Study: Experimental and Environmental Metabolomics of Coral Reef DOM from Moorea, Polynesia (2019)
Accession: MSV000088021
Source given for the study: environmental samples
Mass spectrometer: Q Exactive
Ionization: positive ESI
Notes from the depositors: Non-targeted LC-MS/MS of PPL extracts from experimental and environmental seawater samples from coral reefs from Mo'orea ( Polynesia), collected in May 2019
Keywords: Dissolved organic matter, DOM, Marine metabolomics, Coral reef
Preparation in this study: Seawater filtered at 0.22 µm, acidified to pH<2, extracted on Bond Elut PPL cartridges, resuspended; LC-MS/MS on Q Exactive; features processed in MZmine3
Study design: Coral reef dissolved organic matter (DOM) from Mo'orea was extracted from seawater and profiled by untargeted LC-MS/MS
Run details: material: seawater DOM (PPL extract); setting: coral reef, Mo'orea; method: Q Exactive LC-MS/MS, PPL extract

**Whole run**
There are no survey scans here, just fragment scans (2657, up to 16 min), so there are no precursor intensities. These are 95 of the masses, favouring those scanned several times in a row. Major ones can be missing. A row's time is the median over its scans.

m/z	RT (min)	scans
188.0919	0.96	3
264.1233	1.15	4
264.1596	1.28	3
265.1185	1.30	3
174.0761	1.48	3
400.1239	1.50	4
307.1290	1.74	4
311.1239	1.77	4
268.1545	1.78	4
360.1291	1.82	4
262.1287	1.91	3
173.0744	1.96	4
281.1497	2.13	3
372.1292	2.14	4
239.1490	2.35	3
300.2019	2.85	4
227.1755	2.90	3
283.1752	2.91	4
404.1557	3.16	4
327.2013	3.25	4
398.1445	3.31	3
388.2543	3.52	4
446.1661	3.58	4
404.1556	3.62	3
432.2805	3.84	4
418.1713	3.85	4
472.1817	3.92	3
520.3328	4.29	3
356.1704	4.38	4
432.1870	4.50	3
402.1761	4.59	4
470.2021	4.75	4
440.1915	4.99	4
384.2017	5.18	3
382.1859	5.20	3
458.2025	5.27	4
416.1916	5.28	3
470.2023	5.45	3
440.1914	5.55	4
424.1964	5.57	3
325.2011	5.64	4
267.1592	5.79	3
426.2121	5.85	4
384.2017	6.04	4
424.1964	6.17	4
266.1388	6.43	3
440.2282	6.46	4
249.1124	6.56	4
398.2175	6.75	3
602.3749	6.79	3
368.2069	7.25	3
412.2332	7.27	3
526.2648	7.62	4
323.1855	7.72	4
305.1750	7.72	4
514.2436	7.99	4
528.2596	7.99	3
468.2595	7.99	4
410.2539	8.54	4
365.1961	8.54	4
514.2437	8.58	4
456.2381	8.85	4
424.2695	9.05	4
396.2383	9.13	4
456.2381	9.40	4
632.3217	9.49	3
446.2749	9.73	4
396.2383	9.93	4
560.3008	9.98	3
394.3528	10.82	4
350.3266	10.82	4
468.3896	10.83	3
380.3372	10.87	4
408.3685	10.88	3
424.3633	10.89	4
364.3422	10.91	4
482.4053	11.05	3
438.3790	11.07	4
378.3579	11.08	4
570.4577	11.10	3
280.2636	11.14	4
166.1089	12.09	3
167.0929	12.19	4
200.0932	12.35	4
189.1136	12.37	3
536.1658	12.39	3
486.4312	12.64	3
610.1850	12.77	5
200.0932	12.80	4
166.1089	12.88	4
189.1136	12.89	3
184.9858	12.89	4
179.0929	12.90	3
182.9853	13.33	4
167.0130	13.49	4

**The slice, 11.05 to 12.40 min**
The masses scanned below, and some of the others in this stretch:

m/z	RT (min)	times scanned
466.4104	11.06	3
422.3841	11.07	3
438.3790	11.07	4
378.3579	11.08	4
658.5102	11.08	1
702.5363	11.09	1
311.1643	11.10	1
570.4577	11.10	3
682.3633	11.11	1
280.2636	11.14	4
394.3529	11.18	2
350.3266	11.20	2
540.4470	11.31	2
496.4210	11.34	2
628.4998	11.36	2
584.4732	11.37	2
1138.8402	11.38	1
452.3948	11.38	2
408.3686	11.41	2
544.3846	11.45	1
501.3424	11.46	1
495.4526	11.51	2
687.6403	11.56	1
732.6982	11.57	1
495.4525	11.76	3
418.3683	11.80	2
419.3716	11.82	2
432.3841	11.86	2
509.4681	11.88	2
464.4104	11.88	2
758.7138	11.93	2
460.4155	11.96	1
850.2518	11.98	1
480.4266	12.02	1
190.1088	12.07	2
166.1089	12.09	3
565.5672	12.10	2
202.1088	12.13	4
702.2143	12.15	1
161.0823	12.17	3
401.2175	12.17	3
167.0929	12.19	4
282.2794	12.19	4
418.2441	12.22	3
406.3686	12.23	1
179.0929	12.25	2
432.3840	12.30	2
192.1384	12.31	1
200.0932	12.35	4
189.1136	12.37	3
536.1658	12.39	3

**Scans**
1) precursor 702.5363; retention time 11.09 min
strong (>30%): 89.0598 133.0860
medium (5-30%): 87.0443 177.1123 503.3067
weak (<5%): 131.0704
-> Best ion formula, uncertain: C35H76NO12+. Estimated probability 0.58.
Annotated peaks:
m/z 87.0443 C4H7O2+
m/z 89.0598 C4H9O2+
m/z 131.0704 C6H11O3+
m/z 133.0860 C6H13O3+
m/z 177.1123 C8H17O4+
m/z 503.3067 C22H47O12+
Possible structures for C35H72O12 [M+NH4]+ (probability):
CCCCCCCCCCCCCOCCOCCOCCOCCOCCOCCOCCOCCOCCOCCOCCO, p=0.41
none of these, p=0.59

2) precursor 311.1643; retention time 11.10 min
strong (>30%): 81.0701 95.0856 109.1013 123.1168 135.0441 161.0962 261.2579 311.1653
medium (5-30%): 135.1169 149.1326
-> [M+H]+ of C20H22O3; probably Avobenzone, COc1ccc(C(=O)CC(=O)c2ccc(C(C)(C)C)cc2)cc1 or a near isomer. Estimated probability 0.87.
Annotated peaks:
m/z 81.0701 C6H9+
m/z 95.0856 C7H11+
m/z 109.1013 C8H13+
m/z 123.1168 C9H15+
m/z 135.0441 C8H7O2+
m/z 135.1169 C10H15+
m/z 149.1326 C11H17+
m/z 161.0962 C11H13O+
m/z 311.1653 precursor
Possible structures for C20H22O3 [M+H]+ (probability):
Avobenzone, COc1ccc(C(=O)CC(=O)c2ccc(C(C)(C)C)cc2)cc1, p=0.13
none of these, p=0.87

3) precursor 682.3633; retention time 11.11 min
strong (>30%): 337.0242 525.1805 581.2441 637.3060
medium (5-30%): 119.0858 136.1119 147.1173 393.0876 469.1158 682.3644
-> Precursor loses C2H7N to 637.3060. Low-mass fragments fit 147.1173 C11H15+, 136.1119 C9H14N+, 119.0858 C9H11+.

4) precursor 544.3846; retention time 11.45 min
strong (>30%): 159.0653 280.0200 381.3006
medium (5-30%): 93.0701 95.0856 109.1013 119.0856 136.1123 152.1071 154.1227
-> Best ion formula, uncertain: C29H54NO8+. Estimated probability 0.77.
Annotated peaks:
m/z 93.0701 C7H9+
m/z 95.0856 C7H11+
m/z 109.1013 C8H13+
m/z 119.0856 C9H11+
m/z 152.1071 C9H14NO+
m/z 154.1227 C9H16NO+
m/z 159.0653 C7H11O4+
m/z 381.3006 C23H41O4+

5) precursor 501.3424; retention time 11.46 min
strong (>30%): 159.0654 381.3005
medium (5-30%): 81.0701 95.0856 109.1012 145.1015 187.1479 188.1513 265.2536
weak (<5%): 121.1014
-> Ion C27H49O8+, likely [M+H]+ of C27H48O8; structure open. Estimated probability 0.95.
Annotated peaks:
m/z 81.0701 C6H9+
m/z 95.0856 C7H11+
m/z 109.1012 C8H13+
m/z 121.1014 C9H13+
m/z 145.1015 C11H13+
m/z 159.0654 C7H11O4+
m/z 187.1479 C14H19+
m/z 265.2536 C18H33O+
m/z 381.3005 C23H41O4+

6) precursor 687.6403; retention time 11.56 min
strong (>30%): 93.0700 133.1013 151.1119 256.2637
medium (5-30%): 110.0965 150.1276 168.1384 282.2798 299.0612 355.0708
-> Formula candidates: C44H83N2O3+ 0.58. Top candidate: [M+H]+ of C44H82N2O3. If C44H83N2O3+: assigned product ions: 282.2798 C18H36NO+, 256.2637 C16H34NO+, 168.1384 C10H18NO+, 151.1119 C10H15O+, 150.1276 C10H16N+, 133.1013 C10H13+, 110.0965 C7H12N+, 93.0700 C7H9+.

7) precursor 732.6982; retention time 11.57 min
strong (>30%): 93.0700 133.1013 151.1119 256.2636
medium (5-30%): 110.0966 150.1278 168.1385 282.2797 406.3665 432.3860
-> Low-mass fragments fit 168.1385 C10H18NO+, 151.1119 C10H15O+, 150.1278 C10H16N+, 133.1013 C10H13+, 110.0966 C7H12N+, 93.0700 C7H9+. Formula candidates: C46H90N3O3+ 0.38.

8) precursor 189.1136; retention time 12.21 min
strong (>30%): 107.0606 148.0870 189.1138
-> The ion is C10H13N4+. Estimated probability 0.99.
Annotated peaks:
m/z 107.0606 C6H7N2+ (C4H6N2 lost)
m/z 148.0870 C8H10N3+ (C2H3N lost)
m/z 189.1138 precursor

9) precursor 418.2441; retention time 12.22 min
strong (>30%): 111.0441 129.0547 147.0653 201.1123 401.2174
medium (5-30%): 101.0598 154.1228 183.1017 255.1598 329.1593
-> The ion is C20H36NO8+. Estimated probability 1.00.
Annotated peaks:
m/z 101.0598 C5H9O2+
m/z 111.0441 C6H7O2+
m/z 129.0547 C6H9O3+
m/z 147.0653 C6H11O4+
m/z 154.1228 C9H16NO+
m/z 183.1017 C10H15O3+
m/z 201.1123 C10H17O4+
m/z 255.1598 C14H23O4+
m/z 329.1593 C16H25O7+ (C4H11NO lost)
m/z 401.2174 C20H33O8+ (NH3 lost)

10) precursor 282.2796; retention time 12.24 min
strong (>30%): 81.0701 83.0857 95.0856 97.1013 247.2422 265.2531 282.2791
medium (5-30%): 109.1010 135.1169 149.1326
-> The ion is C18H36NO+. Estimated probability 1.00.
Annotated peaks:
m/z 81.0701 C6H9+
m/z 83.0857 C6H11+
m/z 95.0856 C7H11+
m/z 97.1013 C7H13+
m/z 109.1010 C8H13+
m/z 135.1169 C10H15+
m/z 149.1326 C11H17+
m/z 247.2422 C18H31+ (H2O + NH3 lost)
m/z 265.2531 C18H33O+ (NH3 lost)
m/z 282.2791 precursor

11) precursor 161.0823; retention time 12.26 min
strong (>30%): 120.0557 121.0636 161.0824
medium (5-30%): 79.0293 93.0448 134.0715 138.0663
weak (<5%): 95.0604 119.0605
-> The ion is C8H9N4+. Estimated probability 1.00.
Annotated peaks:
m/z 79.0293 C4H3N2+ (C4H6N2 lost)
m/z 93.0448 C5H5N2+ (C3H4N2 lost)
m/z 95.0604 C5H7N2+ (C3H2N2 lost)
m/z 119.0605 C7H7N2+ (CH2N2 lost)
m/z 120.0557 C6H6N3+ (C2H3N lost)
m/z 121.0636 C6H7N3+•
m/z 134.0715 C7H8N3+ (HCN lost)
m/z 161.0824 precursor

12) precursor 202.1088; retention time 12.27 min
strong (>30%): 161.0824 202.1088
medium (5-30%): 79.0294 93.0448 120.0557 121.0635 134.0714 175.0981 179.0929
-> The ion is C10H12N5+. Estimated probability 0.99.
Annotated peaks:
m/z 79.0294 C4H3N2+
m/z 93.0448 C5H5N2+
m/z 120.0557 C6H6N3+ (C4H6N2 lost)
m/z 134.0714 C7H8N3+ (C3H4N2 lost)
m/z 161.0824 C8H9N4+ (C2H3N lost)
m/z 175.0981 C9H11N4+ (HCN lost)
m/z 202.1088 precursor

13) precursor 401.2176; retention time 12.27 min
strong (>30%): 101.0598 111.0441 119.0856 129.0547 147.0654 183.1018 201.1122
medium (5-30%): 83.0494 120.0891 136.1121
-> The ion is C20H33O8+. Estimated probability 0.97.
Annotated peaks:
m/z 83.0494 C5H7O+
m/z 101.0598 C5H9O2+
m/z 111.0441 C6H7O2+
m/z 119.0856 C9H11+
m/z 129.0547 C6H9O3+
m/z 147.0654 C6H11O4+
m/z 183.1018 C10H15O3+
m/z 201.1122 C10H17O4+

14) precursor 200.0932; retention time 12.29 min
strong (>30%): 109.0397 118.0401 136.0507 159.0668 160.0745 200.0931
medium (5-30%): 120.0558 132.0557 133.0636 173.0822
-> The ion is C10H10N5+. Estimated probability 0.93.
Annotated peaks:
m/z 118.0401 C6H4N3+ (C4H6N2 lost)
m/z 120.0558 C6H6N3+ (C4H4N2 lost)
m/z 132.0557 C7H6N3+ (C3H4N2 lost)
m/z 133.0636 C7H7N3+•
m/z 159.0668 C8H7N4+ (C2H3N lost)
m/z 160.0745 C8H8N4+•
m/z 173.0822 C9H9N4+ (HCN lost)
m/z 200.0931 precursor

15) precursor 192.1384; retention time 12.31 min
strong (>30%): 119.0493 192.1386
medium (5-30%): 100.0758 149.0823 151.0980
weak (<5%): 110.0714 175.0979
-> The ion is C12H18NO+. Estimated probability 1.00.
Annotated peaks:
m/z 100.0758 C5H10NO+ (C7H8 lost)
m/z 119.0493 C8H7O+ (C4H11N lost)
m/z 192.1386 precursor

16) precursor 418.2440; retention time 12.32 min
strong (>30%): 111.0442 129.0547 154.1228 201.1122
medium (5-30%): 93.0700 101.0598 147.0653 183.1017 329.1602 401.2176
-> The ion is C20H36NO8+. Estimated probability 1.00.
Annotated peaks:
m/z 93.0700 C7H9+
m/z 101.0598 C5H9O2+
m/z 111.0442 C6H7O2+
m/z 129.0547 C6H9O3+
m/z 147.0653 C6H11O4+
m/z 154.1228 C9H16NO+
m/z 183.1017 C10H15O3+
m/z 201.1122 C10H17O4+
m/z 329.1602 C16H25O7+ (C4H11NO lost)
m/z 401.2176 C20H33O8+ (NH3 lost)

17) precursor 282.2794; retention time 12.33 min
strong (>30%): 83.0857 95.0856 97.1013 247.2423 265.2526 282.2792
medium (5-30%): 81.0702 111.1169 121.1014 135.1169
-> The ion is C18H36NO+. Estimated probability 1.00.
Annotated peaks:
m/z 81.0702 C6H9+
m/z 83.0857 C6H11+
m/z 95.0856 C7H11+
m/z 97.1013 C7H13+
m/z 111.1169 C8H15+
m/z 121.1014 C9H13+
m/z 135.1169 C10H15+
m/z 247.2423 C18H31+ (H2O + NH3 lost)
m/z 265.2526 C18H33O+ (NH3 lost)
m/z 282.2792 precursor

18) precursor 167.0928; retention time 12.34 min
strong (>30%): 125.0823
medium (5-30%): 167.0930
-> Ion C7H11N4O+, likely [M+H]+ of C7H10N4O; structure open. Estimated probability 0.95. Class: Organonitrogen compounds.
Annotated peaks:
m/z 125.0823 C5H9N4+ (C2H2O lost)
m/z 167.0930 precursor
Possible structures for C7H10N4O [M+H]+ (probability):
CC(=O)Nc1nc(C)nc(C)n1 (in silico), p=0.06
CC(=O)Nc1nnc(C)c(C)n1 (in silico), p=0.05
N-[6-(methylamino)pyrimidin-4-yl]acetamide, CNc1cc(NC(C)=O)ncn1, p=0.04
none of these, p=0.85

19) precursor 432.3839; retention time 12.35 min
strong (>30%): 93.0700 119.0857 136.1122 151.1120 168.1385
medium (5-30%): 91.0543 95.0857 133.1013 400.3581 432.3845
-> Ion C28H50NO2+, likely [M+H]+ of C28H49NO2; structure open. Estimated probability 0.73.
Annotated peaks:
m/z 91.0543 C7H7+
m/z 93.0700 C7H9+
m/z 95.0857 C7H11+
m/z 119.0857 C9H11+
m/z 133.1013 C10H13+
m/z 136.1122 C9H14N+
m/z 151.1120 C10H15O+
m/z 168.1385 C10H18NO+
m/z 400.3581 C27H46NO+ (CH4O lost)
m/z 432.3845 precursor

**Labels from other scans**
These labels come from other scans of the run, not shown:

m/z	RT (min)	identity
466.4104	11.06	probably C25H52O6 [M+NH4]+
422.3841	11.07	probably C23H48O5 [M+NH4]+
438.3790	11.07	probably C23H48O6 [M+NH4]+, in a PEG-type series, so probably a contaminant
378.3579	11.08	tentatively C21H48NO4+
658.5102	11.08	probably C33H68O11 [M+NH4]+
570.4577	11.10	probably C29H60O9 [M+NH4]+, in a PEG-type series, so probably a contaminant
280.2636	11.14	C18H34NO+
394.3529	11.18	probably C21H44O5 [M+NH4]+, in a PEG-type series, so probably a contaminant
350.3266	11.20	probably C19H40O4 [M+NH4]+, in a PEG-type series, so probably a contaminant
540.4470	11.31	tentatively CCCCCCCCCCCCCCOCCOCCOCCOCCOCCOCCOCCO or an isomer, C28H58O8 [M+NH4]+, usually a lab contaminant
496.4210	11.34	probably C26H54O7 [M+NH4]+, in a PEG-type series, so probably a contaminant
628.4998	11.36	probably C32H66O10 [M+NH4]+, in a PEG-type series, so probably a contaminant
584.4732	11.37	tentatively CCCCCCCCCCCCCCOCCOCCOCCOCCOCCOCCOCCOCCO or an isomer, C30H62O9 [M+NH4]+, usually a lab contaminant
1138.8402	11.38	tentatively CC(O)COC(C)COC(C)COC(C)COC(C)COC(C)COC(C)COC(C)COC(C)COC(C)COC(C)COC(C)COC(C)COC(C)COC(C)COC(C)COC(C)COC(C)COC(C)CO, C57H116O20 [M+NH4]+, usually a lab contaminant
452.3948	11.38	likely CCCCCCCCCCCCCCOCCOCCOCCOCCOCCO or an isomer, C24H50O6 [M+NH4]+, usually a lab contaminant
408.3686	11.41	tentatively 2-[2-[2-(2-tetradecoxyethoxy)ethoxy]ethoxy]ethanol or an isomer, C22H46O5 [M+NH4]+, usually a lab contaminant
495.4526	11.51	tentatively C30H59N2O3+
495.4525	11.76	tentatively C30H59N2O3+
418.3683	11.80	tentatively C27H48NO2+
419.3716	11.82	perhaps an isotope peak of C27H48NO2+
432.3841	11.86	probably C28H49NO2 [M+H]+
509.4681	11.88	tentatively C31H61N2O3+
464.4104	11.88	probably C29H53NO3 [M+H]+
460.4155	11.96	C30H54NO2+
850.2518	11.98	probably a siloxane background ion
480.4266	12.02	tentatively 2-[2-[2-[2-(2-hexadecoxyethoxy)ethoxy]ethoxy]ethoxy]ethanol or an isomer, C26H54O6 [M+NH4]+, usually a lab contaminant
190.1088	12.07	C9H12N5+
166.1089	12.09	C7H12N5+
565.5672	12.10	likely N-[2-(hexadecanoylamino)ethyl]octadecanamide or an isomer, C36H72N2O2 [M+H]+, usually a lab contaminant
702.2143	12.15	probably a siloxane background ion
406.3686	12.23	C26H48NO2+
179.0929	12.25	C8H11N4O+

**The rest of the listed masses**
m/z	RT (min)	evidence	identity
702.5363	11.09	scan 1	tentatively C35H76NO12+
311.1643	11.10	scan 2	likely Avobenzone or an isomer, C20H22O3 [M+H]+
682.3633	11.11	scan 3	unassigned
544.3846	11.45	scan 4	tentatively C29H54NO8+
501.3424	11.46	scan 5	probably C27H48O8 [M+H]+
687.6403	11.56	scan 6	unassigned
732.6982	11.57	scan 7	unassigned
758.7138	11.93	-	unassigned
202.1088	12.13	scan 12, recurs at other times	C10H12N5+ (perhaps background, or a peak's tail)
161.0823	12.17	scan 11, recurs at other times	C8H9N4+ (perhaps background, or a peak's tail)
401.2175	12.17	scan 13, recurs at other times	C20H33O8+ (perhaps background, or a peak's tail)
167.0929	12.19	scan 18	probably C7H10N4O [M+H]+
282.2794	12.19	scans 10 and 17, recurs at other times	C18H36NO+ (perhaps background, or a peak's tail)
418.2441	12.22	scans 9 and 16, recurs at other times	C20H36NO8+ (perhaps background, or a peak's tail)
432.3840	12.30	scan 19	probably C28H49NO2 [M+H]+
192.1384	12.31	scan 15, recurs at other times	C12H18NO+ (perhaps background, or a peak's tail)
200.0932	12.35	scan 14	C10H10N5+
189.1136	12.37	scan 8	C10H13N4+
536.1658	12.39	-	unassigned